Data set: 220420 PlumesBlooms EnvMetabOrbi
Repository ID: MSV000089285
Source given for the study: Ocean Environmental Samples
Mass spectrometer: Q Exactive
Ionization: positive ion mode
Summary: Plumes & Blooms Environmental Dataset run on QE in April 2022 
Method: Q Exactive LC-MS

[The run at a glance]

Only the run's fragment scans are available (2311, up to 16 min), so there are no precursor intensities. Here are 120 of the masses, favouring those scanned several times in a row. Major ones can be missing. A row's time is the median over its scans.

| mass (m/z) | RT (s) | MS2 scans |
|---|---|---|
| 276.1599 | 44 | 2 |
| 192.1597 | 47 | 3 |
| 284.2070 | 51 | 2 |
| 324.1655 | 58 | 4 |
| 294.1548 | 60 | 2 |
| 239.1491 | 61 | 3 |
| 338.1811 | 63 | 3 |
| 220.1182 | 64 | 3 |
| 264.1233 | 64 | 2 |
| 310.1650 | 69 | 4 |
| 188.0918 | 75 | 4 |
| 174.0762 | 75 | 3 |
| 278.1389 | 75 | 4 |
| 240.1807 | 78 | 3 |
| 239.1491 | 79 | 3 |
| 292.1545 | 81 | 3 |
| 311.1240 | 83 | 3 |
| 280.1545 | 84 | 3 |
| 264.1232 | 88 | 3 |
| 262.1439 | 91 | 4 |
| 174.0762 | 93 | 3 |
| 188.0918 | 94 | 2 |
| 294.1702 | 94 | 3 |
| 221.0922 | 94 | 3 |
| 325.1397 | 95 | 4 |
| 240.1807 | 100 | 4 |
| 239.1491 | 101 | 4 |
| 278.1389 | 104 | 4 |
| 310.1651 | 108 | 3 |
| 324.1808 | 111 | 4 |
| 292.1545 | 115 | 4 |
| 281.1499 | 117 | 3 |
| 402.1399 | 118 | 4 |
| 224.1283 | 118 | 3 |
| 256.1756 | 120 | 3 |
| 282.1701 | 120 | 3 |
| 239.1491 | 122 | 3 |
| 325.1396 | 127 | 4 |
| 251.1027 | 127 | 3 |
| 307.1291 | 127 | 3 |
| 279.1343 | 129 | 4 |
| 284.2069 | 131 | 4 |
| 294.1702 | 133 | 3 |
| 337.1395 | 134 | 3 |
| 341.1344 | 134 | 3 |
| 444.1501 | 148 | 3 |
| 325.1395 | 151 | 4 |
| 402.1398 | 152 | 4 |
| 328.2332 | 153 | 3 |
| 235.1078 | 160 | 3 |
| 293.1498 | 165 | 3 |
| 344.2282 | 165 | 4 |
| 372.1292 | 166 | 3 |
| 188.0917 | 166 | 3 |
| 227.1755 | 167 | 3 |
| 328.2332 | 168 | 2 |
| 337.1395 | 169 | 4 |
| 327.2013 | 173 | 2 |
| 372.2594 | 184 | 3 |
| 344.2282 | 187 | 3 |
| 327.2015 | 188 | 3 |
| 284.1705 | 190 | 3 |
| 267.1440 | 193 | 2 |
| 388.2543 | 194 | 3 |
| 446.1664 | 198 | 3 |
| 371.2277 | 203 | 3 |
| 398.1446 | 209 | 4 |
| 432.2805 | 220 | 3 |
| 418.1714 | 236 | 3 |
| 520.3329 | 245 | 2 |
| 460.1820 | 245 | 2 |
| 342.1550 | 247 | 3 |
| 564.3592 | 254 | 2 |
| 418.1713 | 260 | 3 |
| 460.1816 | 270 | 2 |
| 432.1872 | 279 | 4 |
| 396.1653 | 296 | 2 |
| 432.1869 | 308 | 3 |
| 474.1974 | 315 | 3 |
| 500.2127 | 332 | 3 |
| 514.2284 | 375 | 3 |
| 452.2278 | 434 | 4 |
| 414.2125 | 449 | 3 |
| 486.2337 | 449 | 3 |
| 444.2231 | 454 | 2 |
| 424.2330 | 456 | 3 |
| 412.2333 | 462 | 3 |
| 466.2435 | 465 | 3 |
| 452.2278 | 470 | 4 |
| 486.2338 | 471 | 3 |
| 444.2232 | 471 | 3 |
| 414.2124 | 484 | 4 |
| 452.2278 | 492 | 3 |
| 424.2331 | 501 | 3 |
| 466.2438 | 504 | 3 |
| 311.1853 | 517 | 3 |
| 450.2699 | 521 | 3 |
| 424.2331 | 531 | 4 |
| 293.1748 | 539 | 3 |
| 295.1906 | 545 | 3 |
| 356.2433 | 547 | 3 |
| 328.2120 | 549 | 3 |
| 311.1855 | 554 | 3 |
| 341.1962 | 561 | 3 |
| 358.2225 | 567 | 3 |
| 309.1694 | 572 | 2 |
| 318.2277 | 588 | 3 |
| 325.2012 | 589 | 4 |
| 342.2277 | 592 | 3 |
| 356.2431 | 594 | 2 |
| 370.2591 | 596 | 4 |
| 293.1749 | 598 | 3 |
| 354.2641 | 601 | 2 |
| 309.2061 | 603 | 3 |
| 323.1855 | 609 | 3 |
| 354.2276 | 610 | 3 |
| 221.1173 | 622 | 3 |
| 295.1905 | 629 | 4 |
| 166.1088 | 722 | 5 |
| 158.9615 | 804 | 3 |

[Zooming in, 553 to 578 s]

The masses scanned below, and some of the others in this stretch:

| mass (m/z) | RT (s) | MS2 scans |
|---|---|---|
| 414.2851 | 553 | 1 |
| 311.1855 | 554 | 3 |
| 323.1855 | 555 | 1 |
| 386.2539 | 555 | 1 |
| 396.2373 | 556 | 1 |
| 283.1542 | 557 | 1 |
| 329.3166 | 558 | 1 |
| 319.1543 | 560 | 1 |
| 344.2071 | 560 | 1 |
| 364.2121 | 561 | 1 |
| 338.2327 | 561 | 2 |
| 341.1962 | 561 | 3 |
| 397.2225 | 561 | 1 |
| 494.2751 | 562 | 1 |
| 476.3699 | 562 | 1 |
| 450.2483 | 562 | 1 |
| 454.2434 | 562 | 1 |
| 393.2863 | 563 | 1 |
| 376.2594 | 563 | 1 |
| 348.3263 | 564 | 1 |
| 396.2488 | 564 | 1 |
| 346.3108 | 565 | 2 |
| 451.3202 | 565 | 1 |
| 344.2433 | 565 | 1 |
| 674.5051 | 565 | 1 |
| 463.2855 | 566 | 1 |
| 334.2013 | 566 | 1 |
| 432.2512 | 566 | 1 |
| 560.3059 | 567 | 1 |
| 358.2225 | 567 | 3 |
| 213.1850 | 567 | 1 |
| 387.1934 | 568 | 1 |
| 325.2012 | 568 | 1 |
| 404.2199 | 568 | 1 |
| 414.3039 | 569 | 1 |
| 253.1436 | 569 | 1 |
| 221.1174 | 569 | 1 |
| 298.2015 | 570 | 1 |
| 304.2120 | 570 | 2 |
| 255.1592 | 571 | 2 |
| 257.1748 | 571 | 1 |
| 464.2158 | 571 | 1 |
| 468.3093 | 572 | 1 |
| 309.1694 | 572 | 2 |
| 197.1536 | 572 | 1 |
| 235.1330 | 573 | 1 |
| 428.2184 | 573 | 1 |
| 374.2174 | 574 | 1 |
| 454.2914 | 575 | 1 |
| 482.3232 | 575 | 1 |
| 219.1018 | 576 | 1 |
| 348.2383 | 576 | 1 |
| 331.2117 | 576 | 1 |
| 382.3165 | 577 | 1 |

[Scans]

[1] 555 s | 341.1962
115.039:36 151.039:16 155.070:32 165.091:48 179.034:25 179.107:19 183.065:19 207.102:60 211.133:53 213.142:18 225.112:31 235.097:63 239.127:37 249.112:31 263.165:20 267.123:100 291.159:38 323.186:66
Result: Ion formula C18H29O6+; adduct and structure open.
Peak formulas, by exact mass: 115.039 = C5H7O3+ | 151.039 = C8H7O3+ | 155.070 = C8H11O3+ | 165.091 = C10H13O2+ | 179.034 = C9H7O4+ | 179.107 = C11H15O2+ | 183.065 = C9H11O4+ | 207.102 = C12H15O3+ | 211.133 = C12H19O3+ | 225.112 = C12H17O4+ | 239.127 = C13H19O4+ | 263.165 = C16H23O3+ (C2H6O3 lost) | 267.123 = C14H19O5+ (C4H10O lost) | 291.159 = C17H23O4+ | 323.186 = C18H27O5+ (H2O lost)

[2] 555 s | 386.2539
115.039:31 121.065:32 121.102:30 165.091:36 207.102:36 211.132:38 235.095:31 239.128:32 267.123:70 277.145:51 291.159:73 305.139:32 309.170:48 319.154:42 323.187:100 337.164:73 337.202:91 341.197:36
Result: C20H36NO6+; most likely C20H32O6 as [M+NH4]+. No structure assigned.
Peak formulas, by exact mass: 115.039 = C5H7O3+ | 121.065 = C8H9O+ | 121.102 = C9H13+ | 165.091 = C10H13O2+ | 207.102 = C12H15O3+ | 239.128 = C13H19O4+ | 291.159 = C17H23O4+ | 309.170 = C17H25O5+ | 323.187 = C18H27O5+ | 337.202 = C19H29O5+ | 341.197 = C18H29O6+ (C2H7N lost)

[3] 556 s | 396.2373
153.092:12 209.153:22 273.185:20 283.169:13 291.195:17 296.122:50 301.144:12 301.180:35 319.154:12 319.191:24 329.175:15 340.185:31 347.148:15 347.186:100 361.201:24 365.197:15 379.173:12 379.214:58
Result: Mass differences fit H2O + NH3 to 361.201. By mass alone: 153.092 C9H13O2+.

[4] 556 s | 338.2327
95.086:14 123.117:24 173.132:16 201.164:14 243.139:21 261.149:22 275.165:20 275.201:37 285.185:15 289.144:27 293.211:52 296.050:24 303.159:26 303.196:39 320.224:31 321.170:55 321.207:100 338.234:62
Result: C19H32NO4+; most likely C19H28O4 as [M+NH4]+. No structure assigned.
Peak formulas, by exact mass: 95.086 = C7H11+ | 123.117 = C9H15+ | 173.132 = C13H17+ | 201.164 = C15H21+ | 243.139 = C16H19O2+ | 261.149 = C16H21O3+ | 275.165 = C17H23O3+ | 275.201 = C18H27O2+ (CH5NO2 lost) | 285.185 = C19H25O2+ (2 H2O + NH3 lost) | 293.211 = C18H29O3+ (CH3NO lost) | 303.196 = C19H27O3+ (H2O + NH3 lost) | 321.207 = C19H29O4+ (NH3 lost) | 338.234 = C19H32NO4+ precursor

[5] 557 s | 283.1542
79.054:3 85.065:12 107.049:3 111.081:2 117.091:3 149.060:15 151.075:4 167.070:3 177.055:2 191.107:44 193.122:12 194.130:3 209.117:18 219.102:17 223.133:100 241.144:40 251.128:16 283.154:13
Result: Ion formula C15H23O5+; adduct and structure open.
Peak formulas, by exact mass: 85.065 = C5H9O+ | 149.060 = C9H9O2+ | 151.075 = C9H11O2+ | 191.107 = C12H15O2+ (C3H8O3 lost) | 193.122 = C12H17O2+ (C3H6O3 lost) | 209.117 = C12H17O3+ (C3H6O2 lost) | 219.102 = C13H15O3+ | 223.133 = C13H19O3+ (C2H4O2 lost) | 241.144 = C13H21O4+ (C2H2O lost) | 251.128 = C14H19O4+ (CH4O lost) | 283.154 = C15H23O5+ precursor

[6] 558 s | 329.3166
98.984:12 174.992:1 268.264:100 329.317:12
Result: Tentatively N,N-dimethyl-3-(tetradecanoylamino)propan-1-amine oxide, CCCCCCCCCCCCCC(=O)NCCC[N+](C)(C)[O-] or a related isomer (C19H40N2O2, [M+H]+). Likely class: Fatty Acyls.
Peak formulas, by exact mass: 268.264 = C17H34NO+ (C2H7NO lost) | 329.317 = C19H41N2O2+ precursor

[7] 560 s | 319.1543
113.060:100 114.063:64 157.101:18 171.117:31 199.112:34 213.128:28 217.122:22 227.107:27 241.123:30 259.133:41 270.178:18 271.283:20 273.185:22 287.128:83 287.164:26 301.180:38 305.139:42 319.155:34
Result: Tentative composition C18H23O5+.
Peak formulas, by exact mass: 113.060 = C6H9O2+ | 157.101 = C12H13+ | 171.117 = C13H15+ | 199.112 = C14H15O+ | 213.128 = C15H17O+ | 217.122 = C14H17O2+ | 227.107 = C15H15O2+ (C3H8O3 lost) | 241.123 = C16H17O2+ (C2H6O3 lost) | 259.133 = C16H19O3+ (C2H4O2 lost) | 287.128 = C17H19O4+ (CH4O lost) | 305.139 = C17H21O5+ (CH2 lost) | 319.155 = C18H23O5+ precursor

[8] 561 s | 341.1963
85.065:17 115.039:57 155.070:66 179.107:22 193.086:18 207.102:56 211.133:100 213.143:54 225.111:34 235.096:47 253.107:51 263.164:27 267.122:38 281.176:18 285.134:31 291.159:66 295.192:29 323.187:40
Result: C18H29O6+; most likely C18H28O6 as [M+H]+. No structure assigned.
Peak formulas, by exact mass: 85.065 = C5H9O+ | 115.039 = C5H7O3+ | 155.070 = C8H11O3+ | 179.107 = C11H15O2+ | 193.086 = C11H13O3+ | 207.102 = C12H15O3+ | 211.133 = C12H19O3+ | 225.111 = C12H17O4+ | 253.107 = C13H17O5+ (C5H12O lost) | 263.164 = C16H23O3+ (C2H6O3 lost) | 267.122 = C14H19O5+ (C4H10O lost) | 285.134 = C14H21O6+ (C4H8 lost) | 291.159 = C17H23O4+

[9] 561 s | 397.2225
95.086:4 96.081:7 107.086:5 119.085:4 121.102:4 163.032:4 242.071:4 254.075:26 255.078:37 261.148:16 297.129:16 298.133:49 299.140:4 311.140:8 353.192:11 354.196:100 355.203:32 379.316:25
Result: Tentative composition C21H33O7+. The call may need more than this one scan. Much of the strong signal is not assigned to this ion.

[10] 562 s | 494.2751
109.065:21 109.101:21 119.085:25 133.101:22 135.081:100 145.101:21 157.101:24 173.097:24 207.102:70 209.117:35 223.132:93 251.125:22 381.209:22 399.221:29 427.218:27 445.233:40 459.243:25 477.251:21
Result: Tentative composition C26H40NO8+.
Peak formulas, by exact mass: 109.065 = C7H9O+ | 109.101 = C8H13+ | 119.085 = C9H11+ | 133.101 = C10H13+ | 135.081 = C9H11O+ | 145.101 = C11H13+ | 157.101 = C12H13+ | 173.097 = C12H13O+ | 207.102 = C12H15O3+ | 209.117 = C12H17O3+ | 223.132 = C13H19O3+

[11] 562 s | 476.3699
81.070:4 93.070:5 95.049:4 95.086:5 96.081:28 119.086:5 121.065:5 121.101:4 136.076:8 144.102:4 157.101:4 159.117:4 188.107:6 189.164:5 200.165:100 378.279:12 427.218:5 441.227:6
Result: By mass alone: 136.076 C8H10NO+, 119.086 C9H11+, 96.081 C6H10N+. Ranked ion formulas (unconfirmed): C24H50N3O6+ 0.31.

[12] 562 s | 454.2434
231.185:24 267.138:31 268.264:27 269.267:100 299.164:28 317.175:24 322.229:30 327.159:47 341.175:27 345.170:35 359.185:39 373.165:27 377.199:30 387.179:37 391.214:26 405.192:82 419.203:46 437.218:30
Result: C23H36NO8+; most likely C23H32O8 as [M+NH4]+. No structure assigned.
Peak formulas, by exact mass: 317.175 = C19H25O4+ | 327.159 = C20H23O4+ | 341.175 = C21H25O4+ | 345.170 = C20H25O5+ | 359.185 = C21H27O5+ | 373.165 = C21H25O6+ | 405.192 = C22H29O7+ | 437.218 = C23H33O8+ (NH3 lost)

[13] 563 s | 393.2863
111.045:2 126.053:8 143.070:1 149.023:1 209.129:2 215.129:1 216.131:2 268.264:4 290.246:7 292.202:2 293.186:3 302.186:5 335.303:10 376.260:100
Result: Tentatively CC(C)(C)C(=O)Nc1cc(NC(=O)C(C)(C)C)cc(NC(=O)C(C)(C)C)c1 (C21H33N3O3, [M+NH4]+). Likely class: Benzene and substituted derivatives.
Possible structures for C21H33N3O3 [M+NH4]+ (probability): CC(C)(C)C(=O)Nc1cc(NC(=O)C(C)(C)C)cc(NC(=O)C(C)(C)C)c1 62% | N-[3,5-bis(2-methylbutanoylamino)phenyl]-2-methylbutanamide, CCC(C)C(=O)Nc1cc(NC(=O)C(C)CC)cc(NC(=O)C(C)CC)c1 5% | something else 33%
Peak formulas, by exact mass: 268.264 = C17H34NO+ | 376.260 = C21H34N3O3+ (NH3 lost)

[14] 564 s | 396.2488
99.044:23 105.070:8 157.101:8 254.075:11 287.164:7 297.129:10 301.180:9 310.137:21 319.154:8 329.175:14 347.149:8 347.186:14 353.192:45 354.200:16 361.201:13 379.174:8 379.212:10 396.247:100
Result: By mass alone: 157.101 C12H13+, 105.070 C8H9+, 99.044 C5H7O2+.

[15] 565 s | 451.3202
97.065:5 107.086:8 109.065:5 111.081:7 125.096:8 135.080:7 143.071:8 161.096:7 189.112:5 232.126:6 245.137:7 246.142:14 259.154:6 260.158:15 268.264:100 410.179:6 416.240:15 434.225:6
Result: By mass alone: 143.071 C7H11O3+, 135.080 C9H11O+, 125.096 C8H13O+, 111.081 C7H11O+, 109.065 C7H9O+, 107.086 C8H11+, 97.065 C6H9O+.

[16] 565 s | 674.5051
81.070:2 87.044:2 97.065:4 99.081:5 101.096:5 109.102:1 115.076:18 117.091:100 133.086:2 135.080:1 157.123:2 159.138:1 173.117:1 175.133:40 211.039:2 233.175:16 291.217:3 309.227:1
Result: Likely PPG (11), CC(O)COC(C)COC(C)COC(C)COC(C)COC(C)COC(C)COC(C)COC(C)COC(C)COC(C)CO (C33H68O12, [M+NH4]+). Likely class: Organooxygen compounds.
Possible structures for C33H68O12 [M+NH4]+ (probability): PPG (11), CC(O)COC(C)COC(C)COC(C)COC(C)COC(C)COC(C)COC(C)COC(C)COC(C)COC(C)CO 71% | something else 29%
Peak formulas, by exact mass: 99.081 = C6H11O+ | 101.096 = C6H13O+ | 115.076 = C6H11O2+ | 117.091 = C6H13O2+ | 175.133 = C9H19O3+ | 233.175 = C12H25O4+

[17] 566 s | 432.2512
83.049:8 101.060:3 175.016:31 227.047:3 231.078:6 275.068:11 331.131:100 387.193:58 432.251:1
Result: Mass differences fit C2H7N to 387.193. Ranked ion formulas (unconfirmed): C21H39NO6P+ 0.58. The first would be C21H38NO6P as [M+H]+. If C21H39NO6P+: assigned ions: 387.193 C19H32O6P+, 331.131 C15H24O6P+, 275.068 C11H16O6P+, 231.078 C10H16O4P+, 175.016 C6H8O4P+, 83.049 C5H7O+.

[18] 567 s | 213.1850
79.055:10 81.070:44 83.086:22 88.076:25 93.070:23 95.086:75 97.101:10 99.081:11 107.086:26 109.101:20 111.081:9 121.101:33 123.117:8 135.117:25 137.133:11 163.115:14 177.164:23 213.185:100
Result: C13H25O2+; most likely C13H24O2 as [M+H]+. No structure assigned.
Peak formulas, by exact mass: 79.055 = C6H7+ | 81.070 = C6H9+ | 83.086 = C6H11+ | 93.070 = C7H9+ | 95.086 = C7H11+ | 97.101 = C7H13+ | 99.081 = C6H11O+ | 107.086 = C8H11+ | 109.101 = C8H13+ | 111.081 = C7H11O+ | 123.117 = C9H15+ (C4H10O2 lost) | 135.117 = C10H15+ | 137.133 = C10H17+ (C3H8O2 lost) | 177.164 = C13H21+ (2 H2O lost) | 213.185 = C13H25O2+ precursor

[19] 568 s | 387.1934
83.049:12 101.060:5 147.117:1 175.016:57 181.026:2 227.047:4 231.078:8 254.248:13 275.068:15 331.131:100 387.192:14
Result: C21H27N2O5+; most likely C21H26N2O5 as [M+H]+. No structure assigned.

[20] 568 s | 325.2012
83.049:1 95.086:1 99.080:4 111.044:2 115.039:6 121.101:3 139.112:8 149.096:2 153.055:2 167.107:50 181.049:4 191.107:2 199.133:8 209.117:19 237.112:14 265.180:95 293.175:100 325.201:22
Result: Ion formula C18H29O5+; adduct and structure open.
Peak formulas, by exact mass: 115.039 = C5H7O3+ | 139.112 = C9H15O+ | 167.107 = C10H15O2+ | 181.049 = C9H9O4+ | 199.133 = C11H19O3+ | 209.117 = C12H17O3+ | 237.112 = C13H17O4+ (C5H12O lost) | 265.180 = C16H25O3+ (C2H4O2 lost) | 293.175 = C17H25O4+ (CH4O lost) | 325.201 = C18H29O5+ precursor

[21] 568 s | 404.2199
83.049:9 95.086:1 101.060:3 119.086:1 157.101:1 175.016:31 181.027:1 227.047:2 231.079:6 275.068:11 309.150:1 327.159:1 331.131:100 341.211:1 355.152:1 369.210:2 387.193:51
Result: Appears at about the same time as scan 19, and together they fit one molecule, C21H26N2O5, as [M+H]+ there and [M+NH4]+ here. Without that clue: Likely metal adduct ion.

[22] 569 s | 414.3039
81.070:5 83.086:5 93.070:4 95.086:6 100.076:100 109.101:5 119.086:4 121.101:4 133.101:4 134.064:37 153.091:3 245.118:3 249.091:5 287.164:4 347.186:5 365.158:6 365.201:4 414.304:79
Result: Tentative composition C23H44NO3S+.
Peak formulas, by exact mass: 81.070 = C6H9+ | 83.086 = C6H11+ | 93.070 = C7H9+ | 95.086 = C7H11+ | 100.076 = C5H10NO+ | 109.101 = C8H13+ | 119.086 = C9H11+ | 133.101 = C10H13+ | 134.064 = C5H12NOS+ | 414.304 = C23H44NO3S+ precursor

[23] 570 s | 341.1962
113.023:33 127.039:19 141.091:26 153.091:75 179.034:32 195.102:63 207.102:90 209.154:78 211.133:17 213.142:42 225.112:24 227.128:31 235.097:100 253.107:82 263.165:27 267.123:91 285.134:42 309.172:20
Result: Ion formula C18H29O6+; adduct and structure open.
Peak formulas, by exact mass: 113.023 = C5H5O3+ | 127.039 = C6H7O3+ | 141.091 = C8H13O2+ | 153.091 = C9H13O2+ | 179.034 = C9H7O4+ | 195.102 = C11H15O3+ | 207.102 = C12H15O3+ | 209.154 = C13H21O2+ | 211.133 = C12H19O3+ | 225.112 = C12H17O4+ | 227.128 = C12H19O4+ | 253.107 = C13H17O5+ (C5H12O lost) | 263.165 = C16H23O3+ (C2H6O3 lost) | 267.123 = C14H19O5+ (C4H10O lost) | 285.134 = C14H21O6+ (C4H8 lost)

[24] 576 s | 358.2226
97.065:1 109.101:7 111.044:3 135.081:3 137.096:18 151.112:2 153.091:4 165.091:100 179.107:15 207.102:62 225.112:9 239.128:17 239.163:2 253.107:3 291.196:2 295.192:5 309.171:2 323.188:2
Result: C18H32NO6+; most likely C18H28O6 as [M+NH4]+. No structure assigned.
Peak formulas, by exact mass: 109.101 = C8H13+ | 137.096 = C9H13O+ | 153.091 = C9H13O2+ | 165.091 = C10H13O2+ | 179.107 = C11H15O2+ | 225.112 = C12H17O4+ | 239.128 = C13H19O4+ | 295.192 = C17H27O4+ (CH5NO2 lost)

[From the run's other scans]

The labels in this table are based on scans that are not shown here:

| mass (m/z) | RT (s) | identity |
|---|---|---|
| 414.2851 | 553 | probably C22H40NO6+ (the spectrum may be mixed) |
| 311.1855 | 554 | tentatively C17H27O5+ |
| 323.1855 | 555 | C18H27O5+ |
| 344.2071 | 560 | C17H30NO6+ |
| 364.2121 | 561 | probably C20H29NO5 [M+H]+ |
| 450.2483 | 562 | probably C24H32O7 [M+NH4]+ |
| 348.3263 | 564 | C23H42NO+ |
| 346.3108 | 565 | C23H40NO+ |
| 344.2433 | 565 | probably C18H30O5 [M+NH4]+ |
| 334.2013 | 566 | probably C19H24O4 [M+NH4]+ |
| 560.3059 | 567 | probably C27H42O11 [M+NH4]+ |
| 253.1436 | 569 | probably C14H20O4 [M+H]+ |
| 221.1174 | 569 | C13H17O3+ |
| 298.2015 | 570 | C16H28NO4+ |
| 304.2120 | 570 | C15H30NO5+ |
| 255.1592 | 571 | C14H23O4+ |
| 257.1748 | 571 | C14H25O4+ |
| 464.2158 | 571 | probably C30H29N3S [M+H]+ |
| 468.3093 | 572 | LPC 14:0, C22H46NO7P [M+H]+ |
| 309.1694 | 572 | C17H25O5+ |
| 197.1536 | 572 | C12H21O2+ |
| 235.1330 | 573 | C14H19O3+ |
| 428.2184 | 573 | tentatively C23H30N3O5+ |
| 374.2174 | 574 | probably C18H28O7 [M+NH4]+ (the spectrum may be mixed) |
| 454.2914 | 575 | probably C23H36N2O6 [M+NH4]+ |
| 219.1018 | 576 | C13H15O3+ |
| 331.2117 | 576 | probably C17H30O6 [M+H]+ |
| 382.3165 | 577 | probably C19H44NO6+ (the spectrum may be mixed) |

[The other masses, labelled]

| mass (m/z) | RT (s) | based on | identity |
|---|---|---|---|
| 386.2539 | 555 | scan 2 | probably C20H32O6 [M+NH4]+ |
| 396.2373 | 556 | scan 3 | unknown |
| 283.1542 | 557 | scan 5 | C15H23O5+ |
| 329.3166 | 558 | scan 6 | tentatively N,N-dimethyl-3-(tetradecanoylamino)propan-1-amine oxide or an isomer, C19H40N2O2 [M+H]+, usually a lab contaminant |
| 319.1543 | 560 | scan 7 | tentatively C18H23O5+ |
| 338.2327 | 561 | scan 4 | probably C19H28O4 [M+NH4]+ |
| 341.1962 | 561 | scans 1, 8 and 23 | probably C18H28O6 [M+H]+ |
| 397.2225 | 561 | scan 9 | tentatively C21H33O7+ (the spectrum may be mixed) |
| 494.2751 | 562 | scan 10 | tentatively C26H40NO8+ |
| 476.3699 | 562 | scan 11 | unknown |
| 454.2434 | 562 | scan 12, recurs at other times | probably C23H32O8 [M+NH4]+ (perhaps background, or a peak's tail) |
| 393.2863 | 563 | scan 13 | tentatively CC(C)(C)C(=O)Nc1cc(NC(=O)C(C)(C)C)cc(NC(=O)C(C)(C)C)c1, C21H33N3O3 [M+NH4]+, usually a lab contaminant |
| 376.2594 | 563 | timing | probably [M+H]+ of the molecule that gives 393.2863 (C21H33N3O3), usually a lab contaminant |
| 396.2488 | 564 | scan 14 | unknown |
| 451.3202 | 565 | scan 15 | unknown |
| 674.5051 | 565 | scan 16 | likely PPG (11), C33H68O12 [M+NH4]+, usually a lab contaminant |
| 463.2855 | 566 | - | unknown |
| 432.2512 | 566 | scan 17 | unknown |
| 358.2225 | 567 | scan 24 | probably C18H28O6 [M+NH4]+ |
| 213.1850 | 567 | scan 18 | probably C13H24O2 [M+H]+ |
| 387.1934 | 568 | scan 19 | probably C21H26N2O5 [M+H]+ |
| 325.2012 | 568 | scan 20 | C18H29O5+ |
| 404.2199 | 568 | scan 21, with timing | probably [M+NH4]+ of the molecule that gives 387.1934 (C21H26N2O5) |
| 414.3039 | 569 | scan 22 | tentatively C23H44NO3S+ |
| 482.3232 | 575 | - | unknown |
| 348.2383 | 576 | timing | probably [M+NH4]+ of the molecule that gives 331.2117 (C17H30O6) |

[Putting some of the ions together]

- At 563 s, 2 masses probably come from one molecule, tentatively CC(C)(C)C(=O)Nc1cc(NC(=O)C(C)(C)C)cc(NC(=O)C(C)(C)C)c1 (C21H33N3O3), usually a lab contaminant: 393.2863 [M+NH4]+ and 376.2594 [M+H]+.
- At 568 s, 2 masses probably come from one molecule, C21H26N2O5: 387.1934 [M+H]+ and 404.2199 [M+NH4]+.
- At 576 s, 2 masses probably come from one molecule, C17H30O6: 331.2117 [M+H]+ and 348.2383 [M+NH4]+.